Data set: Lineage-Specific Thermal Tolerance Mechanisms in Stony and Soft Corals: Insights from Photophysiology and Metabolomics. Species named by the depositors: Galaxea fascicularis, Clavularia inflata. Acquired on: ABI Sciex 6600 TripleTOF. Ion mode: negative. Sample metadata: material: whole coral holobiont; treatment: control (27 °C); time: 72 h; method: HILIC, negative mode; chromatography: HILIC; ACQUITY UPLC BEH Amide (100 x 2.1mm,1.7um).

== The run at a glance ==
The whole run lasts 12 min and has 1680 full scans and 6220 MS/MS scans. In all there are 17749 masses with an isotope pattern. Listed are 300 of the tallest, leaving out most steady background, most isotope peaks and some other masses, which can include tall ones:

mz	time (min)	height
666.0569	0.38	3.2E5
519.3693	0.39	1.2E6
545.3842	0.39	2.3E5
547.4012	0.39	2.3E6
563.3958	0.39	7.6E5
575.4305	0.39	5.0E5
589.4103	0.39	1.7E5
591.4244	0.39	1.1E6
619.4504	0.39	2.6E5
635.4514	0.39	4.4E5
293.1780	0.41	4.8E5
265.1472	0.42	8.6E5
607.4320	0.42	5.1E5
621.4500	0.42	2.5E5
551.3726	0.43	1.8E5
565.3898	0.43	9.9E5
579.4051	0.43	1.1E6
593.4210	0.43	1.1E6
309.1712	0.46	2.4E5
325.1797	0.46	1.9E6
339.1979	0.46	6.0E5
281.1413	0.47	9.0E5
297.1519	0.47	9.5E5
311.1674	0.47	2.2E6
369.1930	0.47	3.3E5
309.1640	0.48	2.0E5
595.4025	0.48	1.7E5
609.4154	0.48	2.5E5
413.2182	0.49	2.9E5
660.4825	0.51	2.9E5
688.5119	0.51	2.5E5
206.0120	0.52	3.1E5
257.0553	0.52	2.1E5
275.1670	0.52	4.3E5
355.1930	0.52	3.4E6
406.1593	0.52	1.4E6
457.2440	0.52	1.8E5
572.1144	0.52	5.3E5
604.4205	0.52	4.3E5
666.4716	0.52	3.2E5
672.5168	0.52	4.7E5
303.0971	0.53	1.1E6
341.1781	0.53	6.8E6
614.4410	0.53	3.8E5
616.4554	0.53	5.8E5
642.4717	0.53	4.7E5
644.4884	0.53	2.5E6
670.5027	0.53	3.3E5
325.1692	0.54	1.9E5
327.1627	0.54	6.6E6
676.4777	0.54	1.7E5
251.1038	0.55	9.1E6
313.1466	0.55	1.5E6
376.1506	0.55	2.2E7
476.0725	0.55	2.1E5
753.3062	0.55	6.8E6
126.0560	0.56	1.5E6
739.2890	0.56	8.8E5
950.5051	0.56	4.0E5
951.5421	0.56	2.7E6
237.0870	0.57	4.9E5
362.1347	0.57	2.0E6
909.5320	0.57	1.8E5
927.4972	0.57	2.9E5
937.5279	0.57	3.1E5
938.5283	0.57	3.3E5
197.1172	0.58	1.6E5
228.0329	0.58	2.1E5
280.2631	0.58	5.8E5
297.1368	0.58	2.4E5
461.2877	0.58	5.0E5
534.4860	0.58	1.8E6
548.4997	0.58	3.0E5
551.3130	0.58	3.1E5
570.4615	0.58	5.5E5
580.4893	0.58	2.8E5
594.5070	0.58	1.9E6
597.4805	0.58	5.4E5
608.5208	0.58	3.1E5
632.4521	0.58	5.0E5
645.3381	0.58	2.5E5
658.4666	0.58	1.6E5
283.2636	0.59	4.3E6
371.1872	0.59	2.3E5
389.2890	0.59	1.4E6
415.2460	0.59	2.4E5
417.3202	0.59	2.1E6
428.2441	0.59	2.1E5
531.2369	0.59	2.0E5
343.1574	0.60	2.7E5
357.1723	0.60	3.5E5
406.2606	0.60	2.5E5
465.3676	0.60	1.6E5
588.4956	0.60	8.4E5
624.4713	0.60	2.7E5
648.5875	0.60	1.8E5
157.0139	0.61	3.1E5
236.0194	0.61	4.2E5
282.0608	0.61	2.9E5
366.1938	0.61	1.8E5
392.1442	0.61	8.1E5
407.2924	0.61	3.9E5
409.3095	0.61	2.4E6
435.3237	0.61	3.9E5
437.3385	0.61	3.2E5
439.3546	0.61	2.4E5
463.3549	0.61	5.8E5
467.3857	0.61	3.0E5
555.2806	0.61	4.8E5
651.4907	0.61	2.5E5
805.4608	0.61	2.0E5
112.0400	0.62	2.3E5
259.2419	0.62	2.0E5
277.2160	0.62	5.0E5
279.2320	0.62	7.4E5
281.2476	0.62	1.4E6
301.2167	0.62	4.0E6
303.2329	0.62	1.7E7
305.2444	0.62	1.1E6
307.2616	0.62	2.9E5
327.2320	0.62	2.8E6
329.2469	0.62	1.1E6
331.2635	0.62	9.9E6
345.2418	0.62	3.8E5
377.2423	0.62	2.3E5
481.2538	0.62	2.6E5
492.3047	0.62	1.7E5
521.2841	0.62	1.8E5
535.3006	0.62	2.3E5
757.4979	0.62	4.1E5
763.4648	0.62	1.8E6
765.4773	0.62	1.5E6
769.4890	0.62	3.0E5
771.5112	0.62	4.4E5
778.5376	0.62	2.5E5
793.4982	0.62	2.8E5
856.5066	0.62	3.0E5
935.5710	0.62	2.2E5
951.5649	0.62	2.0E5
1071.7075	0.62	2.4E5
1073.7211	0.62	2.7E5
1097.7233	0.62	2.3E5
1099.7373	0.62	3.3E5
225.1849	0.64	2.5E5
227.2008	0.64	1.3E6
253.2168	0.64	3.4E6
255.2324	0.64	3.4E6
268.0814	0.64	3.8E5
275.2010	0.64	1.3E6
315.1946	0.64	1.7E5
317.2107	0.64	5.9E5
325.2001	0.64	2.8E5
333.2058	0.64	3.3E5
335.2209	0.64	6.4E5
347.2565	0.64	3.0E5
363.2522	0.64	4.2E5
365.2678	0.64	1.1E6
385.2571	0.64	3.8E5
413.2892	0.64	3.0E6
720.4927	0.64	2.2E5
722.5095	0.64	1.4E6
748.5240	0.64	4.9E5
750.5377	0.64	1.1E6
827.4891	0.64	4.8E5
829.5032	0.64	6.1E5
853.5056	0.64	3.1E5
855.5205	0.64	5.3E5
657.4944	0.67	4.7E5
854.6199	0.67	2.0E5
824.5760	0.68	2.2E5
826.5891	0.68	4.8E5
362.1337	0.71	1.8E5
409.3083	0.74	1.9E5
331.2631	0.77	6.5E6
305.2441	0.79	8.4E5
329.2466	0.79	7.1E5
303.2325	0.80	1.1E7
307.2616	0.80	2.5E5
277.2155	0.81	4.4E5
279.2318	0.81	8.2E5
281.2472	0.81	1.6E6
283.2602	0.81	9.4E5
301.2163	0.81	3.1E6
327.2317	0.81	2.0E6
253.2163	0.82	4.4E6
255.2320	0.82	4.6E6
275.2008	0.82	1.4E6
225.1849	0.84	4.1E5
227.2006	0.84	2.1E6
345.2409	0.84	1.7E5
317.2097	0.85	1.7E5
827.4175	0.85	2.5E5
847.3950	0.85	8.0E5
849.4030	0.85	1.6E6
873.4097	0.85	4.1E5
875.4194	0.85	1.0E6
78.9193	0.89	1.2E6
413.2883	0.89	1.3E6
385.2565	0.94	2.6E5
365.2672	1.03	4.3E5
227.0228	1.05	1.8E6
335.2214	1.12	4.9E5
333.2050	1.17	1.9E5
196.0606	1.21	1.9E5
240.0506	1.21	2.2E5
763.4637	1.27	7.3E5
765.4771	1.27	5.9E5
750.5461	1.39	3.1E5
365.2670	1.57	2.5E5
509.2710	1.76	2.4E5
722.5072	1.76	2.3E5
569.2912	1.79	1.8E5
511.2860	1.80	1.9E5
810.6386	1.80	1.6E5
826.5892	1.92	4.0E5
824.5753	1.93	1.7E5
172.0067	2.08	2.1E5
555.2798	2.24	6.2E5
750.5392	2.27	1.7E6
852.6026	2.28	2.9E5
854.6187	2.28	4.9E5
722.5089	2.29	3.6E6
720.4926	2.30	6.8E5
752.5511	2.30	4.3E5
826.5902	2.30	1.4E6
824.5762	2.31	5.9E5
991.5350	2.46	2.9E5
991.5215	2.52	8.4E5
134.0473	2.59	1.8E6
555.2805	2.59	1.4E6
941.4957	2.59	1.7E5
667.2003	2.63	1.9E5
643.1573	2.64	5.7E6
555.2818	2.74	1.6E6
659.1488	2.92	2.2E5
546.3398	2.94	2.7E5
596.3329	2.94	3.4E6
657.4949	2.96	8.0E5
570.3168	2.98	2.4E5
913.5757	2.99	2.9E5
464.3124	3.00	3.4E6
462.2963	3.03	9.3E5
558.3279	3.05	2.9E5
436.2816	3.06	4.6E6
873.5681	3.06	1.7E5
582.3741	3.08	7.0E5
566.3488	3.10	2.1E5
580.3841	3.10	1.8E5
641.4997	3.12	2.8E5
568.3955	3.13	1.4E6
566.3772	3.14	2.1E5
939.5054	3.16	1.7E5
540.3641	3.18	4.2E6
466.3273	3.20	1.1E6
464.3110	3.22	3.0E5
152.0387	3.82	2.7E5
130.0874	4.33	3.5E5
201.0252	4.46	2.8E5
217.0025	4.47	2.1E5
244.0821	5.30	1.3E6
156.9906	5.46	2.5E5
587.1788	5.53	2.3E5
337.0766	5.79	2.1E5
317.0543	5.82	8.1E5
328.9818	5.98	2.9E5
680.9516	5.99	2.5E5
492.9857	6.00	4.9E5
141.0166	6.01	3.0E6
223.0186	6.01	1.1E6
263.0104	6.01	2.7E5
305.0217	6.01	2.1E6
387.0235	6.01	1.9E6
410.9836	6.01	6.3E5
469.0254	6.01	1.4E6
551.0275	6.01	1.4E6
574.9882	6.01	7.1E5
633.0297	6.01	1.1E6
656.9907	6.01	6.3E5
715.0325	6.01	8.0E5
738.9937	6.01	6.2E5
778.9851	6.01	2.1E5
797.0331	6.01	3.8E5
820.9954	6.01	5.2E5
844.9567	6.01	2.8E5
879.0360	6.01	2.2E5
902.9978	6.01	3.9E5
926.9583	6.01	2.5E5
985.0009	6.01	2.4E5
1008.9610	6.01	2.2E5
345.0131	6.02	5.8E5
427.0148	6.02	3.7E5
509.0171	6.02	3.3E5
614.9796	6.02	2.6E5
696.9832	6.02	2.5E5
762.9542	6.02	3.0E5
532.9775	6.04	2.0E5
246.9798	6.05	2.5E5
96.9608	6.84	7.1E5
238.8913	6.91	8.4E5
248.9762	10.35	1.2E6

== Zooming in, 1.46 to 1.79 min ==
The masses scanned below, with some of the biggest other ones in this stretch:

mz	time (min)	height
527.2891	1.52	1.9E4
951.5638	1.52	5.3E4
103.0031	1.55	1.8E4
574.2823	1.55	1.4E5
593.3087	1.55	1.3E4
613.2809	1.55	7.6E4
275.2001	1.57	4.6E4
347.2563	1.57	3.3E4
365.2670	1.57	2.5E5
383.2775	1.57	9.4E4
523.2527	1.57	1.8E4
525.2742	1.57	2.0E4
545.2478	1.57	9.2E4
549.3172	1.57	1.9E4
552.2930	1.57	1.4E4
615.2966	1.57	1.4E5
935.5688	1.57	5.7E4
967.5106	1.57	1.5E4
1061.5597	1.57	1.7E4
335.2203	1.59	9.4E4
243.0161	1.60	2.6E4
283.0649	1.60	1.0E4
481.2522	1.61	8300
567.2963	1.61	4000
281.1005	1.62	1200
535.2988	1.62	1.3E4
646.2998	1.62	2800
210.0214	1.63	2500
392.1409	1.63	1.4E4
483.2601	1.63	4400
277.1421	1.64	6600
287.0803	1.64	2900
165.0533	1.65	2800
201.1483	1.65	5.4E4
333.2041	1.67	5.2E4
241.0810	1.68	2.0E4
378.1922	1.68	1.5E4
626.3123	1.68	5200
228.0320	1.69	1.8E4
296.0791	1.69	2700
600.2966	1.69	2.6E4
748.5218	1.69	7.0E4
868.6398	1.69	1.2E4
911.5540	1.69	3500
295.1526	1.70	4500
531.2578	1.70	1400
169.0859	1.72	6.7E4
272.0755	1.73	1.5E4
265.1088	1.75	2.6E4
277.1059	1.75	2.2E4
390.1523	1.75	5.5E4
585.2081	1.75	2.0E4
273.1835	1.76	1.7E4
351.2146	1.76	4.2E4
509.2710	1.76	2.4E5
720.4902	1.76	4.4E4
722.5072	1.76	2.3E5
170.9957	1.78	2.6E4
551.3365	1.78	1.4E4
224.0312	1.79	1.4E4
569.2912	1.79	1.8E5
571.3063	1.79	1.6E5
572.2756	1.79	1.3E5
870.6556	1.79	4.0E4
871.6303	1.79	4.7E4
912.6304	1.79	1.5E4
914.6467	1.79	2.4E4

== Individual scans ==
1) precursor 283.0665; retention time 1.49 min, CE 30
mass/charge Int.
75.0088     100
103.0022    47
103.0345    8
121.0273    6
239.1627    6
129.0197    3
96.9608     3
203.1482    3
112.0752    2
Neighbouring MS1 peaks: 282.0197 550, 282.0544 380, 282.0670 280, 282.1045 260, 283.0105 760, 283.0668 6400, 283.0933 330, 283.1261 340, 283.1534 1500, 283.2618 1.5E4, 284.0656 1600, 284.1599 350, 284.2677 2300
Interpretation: Losses from the precursor: C6H12O6 to 103.0022. Small ions: 103.0022 C3H3O4-, 75.0088 C2H3O3-. Formula: undetermined. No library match. The spectrum may be mixed.

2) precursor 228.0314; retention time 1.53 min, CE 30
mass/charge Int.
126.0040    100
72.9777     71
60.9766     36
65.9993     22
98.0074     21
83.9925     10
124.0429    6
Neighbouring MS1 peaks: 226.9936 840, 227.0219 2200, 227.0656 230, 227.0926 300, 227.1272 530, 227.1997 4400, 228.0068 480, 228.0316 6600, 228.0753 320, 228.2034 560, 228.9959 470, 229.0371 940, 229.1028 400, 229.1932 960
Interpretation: Composition C9H10NO4S-; not identified further. A better scan would help confirm this. Some main peaks are unassigned, so the spectrum may be mixed.

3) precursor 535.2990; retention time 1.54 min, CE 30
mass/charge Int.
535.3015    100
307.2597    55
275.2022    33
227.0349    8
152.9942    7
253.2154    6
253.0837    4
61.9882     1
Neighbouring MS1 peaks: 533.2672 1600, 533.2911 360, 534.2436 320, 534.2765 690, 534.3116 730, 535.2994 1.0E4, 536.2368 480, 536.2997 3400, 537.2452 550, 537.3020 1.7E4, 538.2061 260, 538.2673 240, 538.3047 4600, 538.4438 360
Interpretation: Fragments are those of a lysophosphatidylglycerol. Mass fits LPG 20:2, C26H49O9P, as [M-H]-.
Peak formulas, by exact mass: 152.9942 C3H6O5P-; 227.0349 C13H7O4-; 253.2154 C16H29O2-; 275.2022 C18H27O2-; 535.3015 precursor

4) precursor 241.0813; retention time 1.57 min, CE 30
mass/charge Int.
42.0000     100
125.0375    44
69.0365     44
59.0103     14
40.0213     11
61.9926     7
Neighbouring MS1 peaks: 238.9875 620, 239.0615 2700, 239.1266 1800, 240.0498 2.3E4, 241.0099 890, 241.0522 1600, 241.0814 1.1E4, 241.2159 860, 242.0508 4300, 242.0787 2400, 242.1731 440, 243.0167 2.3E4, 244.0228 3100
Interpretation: Composition C10H13N2O5-; not identified further. A better scan would help confirm this. Some main peaks are unassigned, so the spectrum may be mixed.

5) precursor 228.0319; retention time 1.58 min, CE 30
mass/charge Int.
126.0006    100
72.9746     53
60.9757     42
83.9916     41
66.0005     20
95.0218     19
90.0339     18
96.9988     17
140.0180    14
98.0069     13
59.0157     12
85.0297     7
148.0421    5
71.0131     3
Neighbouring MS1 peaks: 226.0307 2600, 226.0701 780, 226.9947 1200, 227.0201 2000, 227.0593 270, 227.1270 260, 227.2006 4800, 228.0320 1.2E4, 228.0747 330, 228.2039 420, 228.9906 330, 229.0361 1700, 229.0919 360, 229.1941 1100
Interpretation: Tentative composition C9H10NO4S-. (p = 0.51).
Peak formulas, by exact mass: 60.9757 CHOS-; 72.9746 C2HOS-; 83.9916 C3H2NS-; 85.0297 C4H5O2-; 90.0339 C6H4N-; 98.0069 C4H4NS-; 126.0006 C5H4NOS-; 140.0180 C6H6NOS- (loss of C3H4O3)

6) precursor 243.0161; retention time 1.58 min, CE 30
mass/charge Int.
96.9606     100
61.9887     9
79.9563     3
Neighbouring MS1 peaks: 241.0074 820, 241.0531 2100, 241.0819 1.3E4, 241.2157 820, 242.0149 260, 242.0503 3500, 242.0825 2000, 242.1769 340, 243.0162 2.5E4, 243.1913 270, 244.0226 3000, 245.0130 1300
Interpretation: C6H11O8S-; most likely C6H12O8S as [M-H]-. No structure assigned. (p = 0.99).
Possible structures for C6H12O8S [M-H]- (probability): CC1OC(OS(=O)(=O)O)C(O)C(O)C1O 0.12; CC1OC(O)C(O)C(OS(=O)(=O)O)C1O 0.07; [(2S)-3,4,5-trihydroxyoxan-2-yl]methyl hydrogen sulfate, O=S(=O)(O)OCC1OCC(O)C(O)C1O 0.06; CC(OS(=O)(=O)O)C(O)C(O)C(O)C=O 0.05; not listed 0.70
Peak formulas, by exact mass: 96.9606 HO4S-

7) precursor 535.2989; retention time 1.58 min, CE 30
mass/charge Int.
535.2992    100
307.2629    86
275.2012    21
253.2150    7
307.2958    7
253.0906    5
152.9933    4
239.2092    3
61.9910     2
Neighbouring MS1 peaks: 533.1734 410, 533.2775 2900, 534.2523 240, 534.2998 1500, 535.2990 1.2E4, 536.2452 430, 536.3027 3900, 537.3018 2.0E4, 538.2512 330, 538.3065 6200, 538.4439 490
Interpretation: Tentatively the lipid LPG 20:2 (C26H49O9P, [M-H]-). (p = 0.58).
Peak formulas, by exact mass: 253.2150 C16H29O2-; 275.2012 C18H27O2-; 307.2629 C20H35O2-; 535.2992 precursor

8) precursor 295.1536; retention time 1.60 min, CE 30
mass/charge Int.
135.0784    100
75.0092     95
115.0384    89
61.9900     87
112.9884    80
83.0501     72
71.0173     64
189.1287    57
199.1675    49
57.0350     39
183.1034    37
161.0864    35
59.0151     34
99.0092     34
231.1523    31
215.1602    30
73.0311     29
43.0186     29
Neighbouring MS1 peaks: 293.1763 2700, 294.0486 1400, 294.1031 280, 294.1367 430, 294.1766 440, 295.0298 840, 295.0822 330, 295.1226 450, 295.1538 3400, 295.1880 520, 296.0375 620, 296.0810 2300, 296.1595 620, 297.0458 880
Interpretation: Tentative composition C16H23O5-. (p = 0.83).
Peak formulas, by exact mass: 43.0186 C2H3O-; 57.0350 C3H5O-; 59.0151 C2H3O2-; 73.0311 C3H5O2-; 75.0092 C2H3O3-; 83.0501 C5H7O-; 99.0092 C4H3O3-; 112.9884 C4HO4-; 115.0384 C5H7O3-; 183.1034 C10H15O3-; 189.1287 C13H17O-

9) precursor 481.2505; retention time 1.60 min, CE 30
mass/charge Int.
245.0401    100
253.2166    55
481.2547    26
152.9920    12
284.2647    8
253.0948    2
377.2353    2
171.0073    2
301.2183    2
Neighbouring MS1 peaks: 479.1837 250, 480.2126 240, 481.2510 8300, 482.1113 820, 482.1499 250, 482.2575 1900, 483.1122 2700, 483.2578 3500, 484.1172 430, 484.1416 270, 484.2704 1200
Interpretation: Composition C22H42O9P-; not identified further.

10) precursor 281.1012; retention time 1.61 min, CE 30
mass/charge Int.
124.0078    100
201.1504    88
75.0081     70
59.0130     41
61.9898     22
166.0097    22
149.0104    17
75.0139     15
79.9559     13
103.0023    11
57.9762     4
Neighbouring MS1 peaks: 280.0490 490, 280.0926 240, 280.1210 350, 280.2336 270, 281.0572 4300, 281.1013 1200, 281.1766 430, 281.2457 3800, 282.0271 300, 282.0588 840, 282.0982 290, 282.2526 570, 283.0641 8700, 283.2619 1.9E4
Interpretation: Tentative composition C14H17O6-. The spectrum may be mixed.

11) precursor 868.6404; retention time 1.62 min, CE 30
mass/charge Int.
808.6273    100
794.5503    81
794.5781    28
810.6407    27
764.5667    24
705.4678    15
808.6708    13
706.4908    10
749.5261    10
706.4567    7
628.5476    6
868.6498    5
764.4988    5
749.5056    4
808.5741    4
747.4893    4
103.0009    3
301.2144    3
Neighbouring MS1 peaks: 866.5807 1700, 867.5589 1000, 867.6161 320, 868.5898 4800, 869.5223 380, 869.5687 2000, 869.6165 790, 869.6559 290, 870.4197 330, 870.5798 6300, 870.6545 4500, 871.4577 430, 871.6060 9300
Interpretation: Tentative composition C49H91NO9P-.

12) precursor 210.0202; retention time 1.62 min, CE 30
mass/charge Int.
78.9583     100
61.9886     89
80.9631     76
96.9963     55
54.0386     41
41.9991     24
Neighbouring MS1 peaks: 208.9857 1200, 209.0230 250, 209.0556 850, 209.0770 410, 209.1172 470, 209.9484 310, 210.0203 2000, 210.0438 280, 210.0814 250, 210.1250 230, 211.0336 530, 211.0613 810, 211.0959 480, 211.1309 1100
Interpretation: Tentative composition C9H8NO3S-. This ion alone may not settle the call.

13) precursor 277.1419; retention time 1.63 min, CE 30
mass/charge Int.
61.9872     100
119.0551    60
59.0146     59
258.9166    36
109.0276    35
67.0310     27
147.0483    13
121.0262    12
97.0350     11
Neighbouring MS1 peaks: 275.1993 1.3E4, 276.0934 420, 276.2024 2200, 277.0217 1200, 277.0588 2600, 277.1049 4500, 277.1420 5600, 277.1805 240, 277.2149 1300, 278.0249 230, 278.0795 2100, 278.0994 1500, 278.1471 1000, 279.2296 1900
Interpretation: Composition C16H21O4-; not identified further. A better scan would help confirm this. Some main peaks are unassigned, so the spectrum may be mixed. The spectrum may be mixed.

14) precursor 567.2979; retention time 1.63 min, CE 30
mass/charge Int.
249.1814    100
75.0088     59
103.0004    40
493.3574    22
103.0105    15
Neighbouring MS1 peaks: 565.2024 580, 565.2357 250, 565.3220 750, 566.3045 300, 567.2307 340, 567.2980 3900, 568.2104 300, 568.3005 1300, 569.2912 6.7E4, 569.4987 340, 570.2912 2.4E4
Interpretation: Tentative composition C26H48O11P-. This ion alone may not settle the call. Some main peaks are unassigned, so the spectrum may be mixed.

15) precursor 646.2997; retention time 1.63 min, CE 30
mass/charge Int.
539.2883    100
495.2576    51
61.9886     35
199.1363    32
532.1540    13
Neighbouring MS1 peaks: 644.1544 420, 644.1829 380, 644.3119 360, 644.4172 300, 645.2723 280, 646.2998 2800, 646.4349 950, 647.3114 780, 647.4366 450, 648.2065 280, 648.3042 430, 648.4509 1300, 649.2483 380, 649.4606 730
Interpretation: Tentative formulas, best first: C37H44NO9- 0.16. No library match.

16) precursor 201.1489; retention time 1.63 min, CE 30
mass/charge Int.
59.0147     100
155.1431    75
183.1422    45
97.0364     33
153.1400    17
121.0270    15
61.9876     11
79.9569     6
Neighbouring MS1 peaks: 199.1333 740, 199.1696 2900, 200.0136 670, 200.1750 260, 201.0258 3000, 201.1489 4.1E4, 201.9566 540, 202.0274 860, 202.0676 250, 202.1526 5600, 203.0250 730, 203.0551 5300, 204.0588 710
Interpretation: Losses from the precursor: CH2O2 to 155.1431. Small ions: 153.1400 C9H17N2-, 59.0147 C2H3O2-. Formula: undetermined. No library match.

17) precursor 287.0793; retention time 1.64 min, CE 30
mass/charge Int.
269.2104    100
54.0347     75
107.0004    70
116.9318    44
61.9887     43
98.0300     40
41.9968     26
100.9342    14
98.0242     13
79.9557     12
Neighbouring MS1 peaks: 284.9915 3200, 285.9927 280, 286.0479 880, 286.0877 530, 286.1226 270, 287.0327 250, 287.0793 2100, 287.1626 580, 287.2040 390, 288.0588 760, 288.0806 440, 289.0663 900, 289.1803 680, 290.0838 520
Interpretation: Composition C12H15O8-; not identified further. A better scan would help confirm this. Some main peaks are unassigned, so the spectrum may be mixed.

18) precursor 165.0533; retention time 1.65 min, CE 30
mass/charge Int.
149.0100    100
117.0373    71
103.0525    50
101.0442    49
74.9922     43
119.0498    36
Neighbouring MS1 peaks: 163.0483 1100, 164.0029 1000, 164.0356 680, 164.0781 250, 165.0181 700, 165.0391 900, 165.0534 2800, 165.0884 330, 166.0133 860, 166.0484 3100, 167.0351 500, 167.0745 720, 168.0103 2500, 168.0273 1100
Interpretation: Composition C9H9O3-; not identified further. A better scan would help confirm this. Some main peaks are unassigned, so the spectrum may be mixed.

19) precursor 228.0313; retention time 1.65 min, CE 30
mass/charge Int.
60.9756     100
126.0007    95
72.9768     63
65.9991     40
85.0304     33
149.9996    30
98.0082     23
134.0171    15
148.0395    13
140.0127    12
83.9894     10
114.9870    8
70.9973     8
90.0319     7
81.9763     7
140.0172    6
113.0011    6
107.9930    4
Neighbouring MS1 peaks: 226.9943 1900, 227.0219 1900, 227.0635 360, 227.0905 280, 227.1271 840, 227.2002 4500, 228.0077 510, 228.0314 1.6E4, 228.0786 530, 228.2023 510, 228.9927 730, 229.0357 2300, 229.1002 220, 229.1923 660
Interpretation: C9H10NO4S-; most likely C9H11NO4S as [M-H]-. No structure assigned. (p = 0.88).
Peak formulas, by exact mass: 60.9756 CHOS-; 65.9991 C3NO-; 70.9973 C3H3S-; 72.9768 C2HOS-; 81.9763 C3NS-; 83.9894 C3H2NS-; 85.0304 C4H5O2-; 98.0082 C4H4NS-; 114.9870 C4H3O2S-; 126.0007 C5H4NOS-; 140.0172 C6H6NOS- (loss of C3H4O3); 148.0395 C8H6NO2- (loss of CH4O2S)

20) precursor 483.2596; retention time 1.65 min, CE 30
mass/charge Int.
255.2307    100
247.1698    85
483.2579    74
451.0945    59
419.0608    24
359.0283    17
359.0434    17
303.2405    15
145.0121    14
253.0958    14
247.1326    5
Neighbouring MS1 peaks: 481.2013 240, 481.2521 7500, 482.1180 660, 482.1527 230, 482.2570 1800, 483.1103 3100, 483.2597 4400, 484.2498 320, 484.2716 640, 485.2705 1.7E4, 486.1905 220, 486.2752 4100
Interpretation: Tentatively the lipid LPG 16:1 (C22H43O9P, [M-H]-). What was isolated is the M+2 isotope of that ion. (p = 0.64)

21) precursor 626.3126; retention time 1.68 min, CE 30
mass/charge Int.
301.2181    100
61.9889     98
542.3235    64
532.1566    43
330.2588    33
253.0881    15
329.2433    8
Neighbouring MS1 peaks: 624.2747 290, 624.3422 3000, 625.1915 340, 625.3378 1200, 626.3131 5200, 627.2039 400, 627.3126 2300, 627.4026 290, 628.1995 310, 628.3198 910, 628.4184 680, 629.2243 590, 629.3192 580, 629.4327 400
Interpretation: Tentative formulas, best first: C31H49NO10P- 0.09. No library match.

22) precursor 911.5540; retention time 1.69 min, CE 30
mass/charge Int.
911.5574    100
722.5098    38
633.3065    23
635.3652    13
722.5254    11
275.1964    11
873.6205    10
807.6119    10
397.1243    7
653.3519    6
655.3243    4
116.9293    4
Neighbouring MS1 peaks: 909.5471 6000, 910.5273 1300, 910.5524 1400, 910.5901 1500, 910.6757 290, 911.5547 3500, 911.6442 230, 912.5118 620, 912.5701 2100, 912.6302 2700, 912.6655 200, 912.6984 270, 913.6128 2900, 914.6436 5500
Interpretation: Tentative composition C49H84O13P-. (p = 0.57).
Peak formulas, by exact mass: 633.3065 C30H50O12P-; 911.5574 precursor

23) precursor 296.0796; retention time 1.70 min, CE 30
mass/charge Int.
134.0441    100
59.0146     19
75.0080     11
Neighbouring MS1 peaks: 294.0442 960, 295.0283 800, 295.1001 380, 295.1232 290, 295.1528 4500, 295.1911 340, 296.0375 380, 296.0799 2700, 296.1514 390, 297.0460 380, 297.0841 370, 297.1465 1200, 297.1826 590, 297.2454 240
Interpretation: [M-H]- of C11H15N5O3S; probably 5'-methylthioadenosine, CSCC1OC(n2cnc3c(N)ncnc32)C(O)C1O or a near isomer. A better scan would help confirm this. (p = 0.74).
Possible structures for C11H15N5O3S [M-H]- (probability): 5'-methylthioadenosine, CSCC1OC(n2cnc3c(N)ncnc32)C(O)C1O 0.47; not listed 0.53
Peak formulas, by exact mass: 59.0146 C2H3O2-; 75.0080 C2H3O3-

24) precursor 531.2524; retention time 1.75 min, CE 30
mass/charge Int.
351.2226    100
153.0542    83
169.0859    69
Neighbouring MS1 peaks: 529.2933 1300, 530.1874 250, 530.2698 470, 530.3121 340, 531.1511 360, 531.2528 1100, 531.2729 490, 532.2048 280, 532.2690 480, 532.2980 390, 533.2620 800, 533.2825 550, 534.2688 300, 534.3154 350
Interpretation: Tentative composition C27H40NaO9-. This ion alone may not settle the call. (p = 0.78) The spectrum may be mixed.

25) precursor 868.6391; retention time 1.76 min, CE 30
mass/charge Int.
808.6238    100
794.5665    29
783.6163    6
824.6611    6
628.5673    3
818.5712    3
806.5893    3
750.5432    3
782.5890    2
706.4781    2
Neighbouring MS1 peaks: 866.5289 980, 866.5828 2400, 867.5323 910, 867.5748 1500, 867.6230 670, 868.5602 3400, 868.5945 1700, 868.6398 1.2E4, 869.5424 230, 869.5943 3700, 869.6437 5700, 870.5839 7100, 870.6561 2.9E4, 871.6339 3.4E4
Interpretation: Tentative composition C49H90NO11-. This ion alone may not settle the call. (p = 0.57).
Peak formulas, by exact mass: 808.6238 C47H86NO9- (loss of C2H4O2); 824.6611 C48H90NO9- (loss of CO2)

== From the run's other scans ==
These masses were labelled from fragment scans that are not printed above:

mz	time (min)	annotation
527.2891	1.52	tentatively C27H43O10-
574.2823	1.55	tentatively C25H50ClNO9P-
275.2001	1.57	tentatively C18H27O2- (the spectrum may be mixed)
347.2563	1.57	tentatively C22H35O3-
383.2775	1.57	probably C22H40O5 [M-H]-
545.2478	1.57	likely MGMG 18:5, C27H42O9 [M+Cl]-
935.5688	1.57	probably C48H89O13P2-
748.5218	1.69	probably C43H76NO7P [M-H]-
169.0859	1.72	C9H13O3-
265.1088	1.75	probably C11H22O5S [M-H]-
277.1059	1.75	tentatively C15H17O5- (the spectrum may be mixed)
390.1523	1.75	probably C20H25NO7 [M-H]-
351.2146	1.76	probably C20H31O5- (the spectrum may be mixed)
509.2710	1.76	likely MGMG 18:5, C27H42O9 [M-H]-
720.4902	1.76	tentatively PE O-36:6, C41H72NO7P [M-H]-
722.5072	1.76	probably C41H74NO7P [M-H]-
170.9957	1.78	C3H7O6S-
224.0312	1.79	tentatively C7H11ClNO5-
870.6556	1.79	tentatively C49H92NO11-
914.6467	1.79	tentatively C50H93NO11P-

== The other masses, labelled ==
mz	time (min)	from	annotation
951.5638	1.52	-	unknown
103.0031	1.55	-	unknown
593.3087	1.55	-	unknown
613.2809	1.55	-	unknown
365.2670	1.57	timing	probably [M-H-H2O]- of the molecule that gives 383.2775 (C22H40O5)
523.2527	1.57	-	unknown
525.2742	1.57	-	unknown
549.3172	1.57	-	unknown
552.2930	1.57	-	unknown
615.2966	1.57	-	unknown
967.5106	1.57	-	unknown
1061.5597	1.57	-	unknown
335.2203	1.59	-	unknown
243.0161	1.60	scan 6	probably C6H12O8S [M-H]-
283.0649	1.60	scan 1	unknown
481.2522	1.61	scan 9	probably C22H42O9P-
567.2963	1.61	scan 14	tentatively C26H48O11P- (the spectrum may be mixed)
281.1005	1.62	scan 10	tentatively C14H17O6- (the spectrum may be mixed)
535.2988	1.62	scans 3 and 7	LPG 20:2, C26H49O9P [M-H]-
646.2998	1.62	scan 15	unknown
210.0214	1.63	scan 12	tentatively C9H8NO3S-
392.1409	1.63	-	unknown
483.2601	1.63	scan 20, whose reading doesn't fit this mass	unknown
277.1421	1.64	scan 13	probably C16H21O4- (the spectrum may be mixed)
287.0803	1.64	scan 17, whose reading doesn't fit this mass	unknown
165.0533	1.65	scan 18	probably C9H9O3- (the spectrum may be mixed)
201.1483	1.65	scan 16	unknown
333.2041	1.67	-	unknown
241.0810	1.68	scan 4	probably C10H13N2O5- (the spectrum may be mixed)
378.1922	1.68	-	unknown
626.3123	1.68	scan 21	unknown
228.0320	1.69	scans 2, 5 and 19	probably C9H11NO4S [M-H]-
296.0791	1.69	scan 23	likely 5'-methylthioadenosine or an isomer, C11H15N5O3S [M-H]-
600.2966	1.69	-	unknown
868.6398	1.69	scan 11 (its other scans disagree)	tentatively C49H91NO9P-
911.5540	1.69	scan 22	tentatively C49H84O13P-
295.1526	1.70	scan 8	tentatively C16H23O5-
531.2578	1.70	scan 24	tentatively C27H40NaO9- (the spectrum may be mixed)
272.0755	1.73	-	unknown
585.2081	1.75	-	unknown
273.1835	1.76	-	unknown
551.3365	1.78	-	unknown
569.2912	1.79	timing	probably [M+CH3COO]- of the molecule that gives 509.2710 (likely MGMG 18:5)
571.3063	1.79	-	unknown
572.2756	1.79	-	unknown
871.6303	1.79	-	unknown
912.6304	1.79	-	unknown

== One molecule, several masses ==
- At 1.57 min, 2 masses probably come from one molecule, C22H40O5: 383.2775 [M-H]- and 365.2670 [M-H-H2O]-.
- At 1.76 min, 2 masses probably come from one molecule, likely MGMG 18:5 (C27H42O9): 509.2710 [M-H]- and 569.2912 [M+CH3COO]-.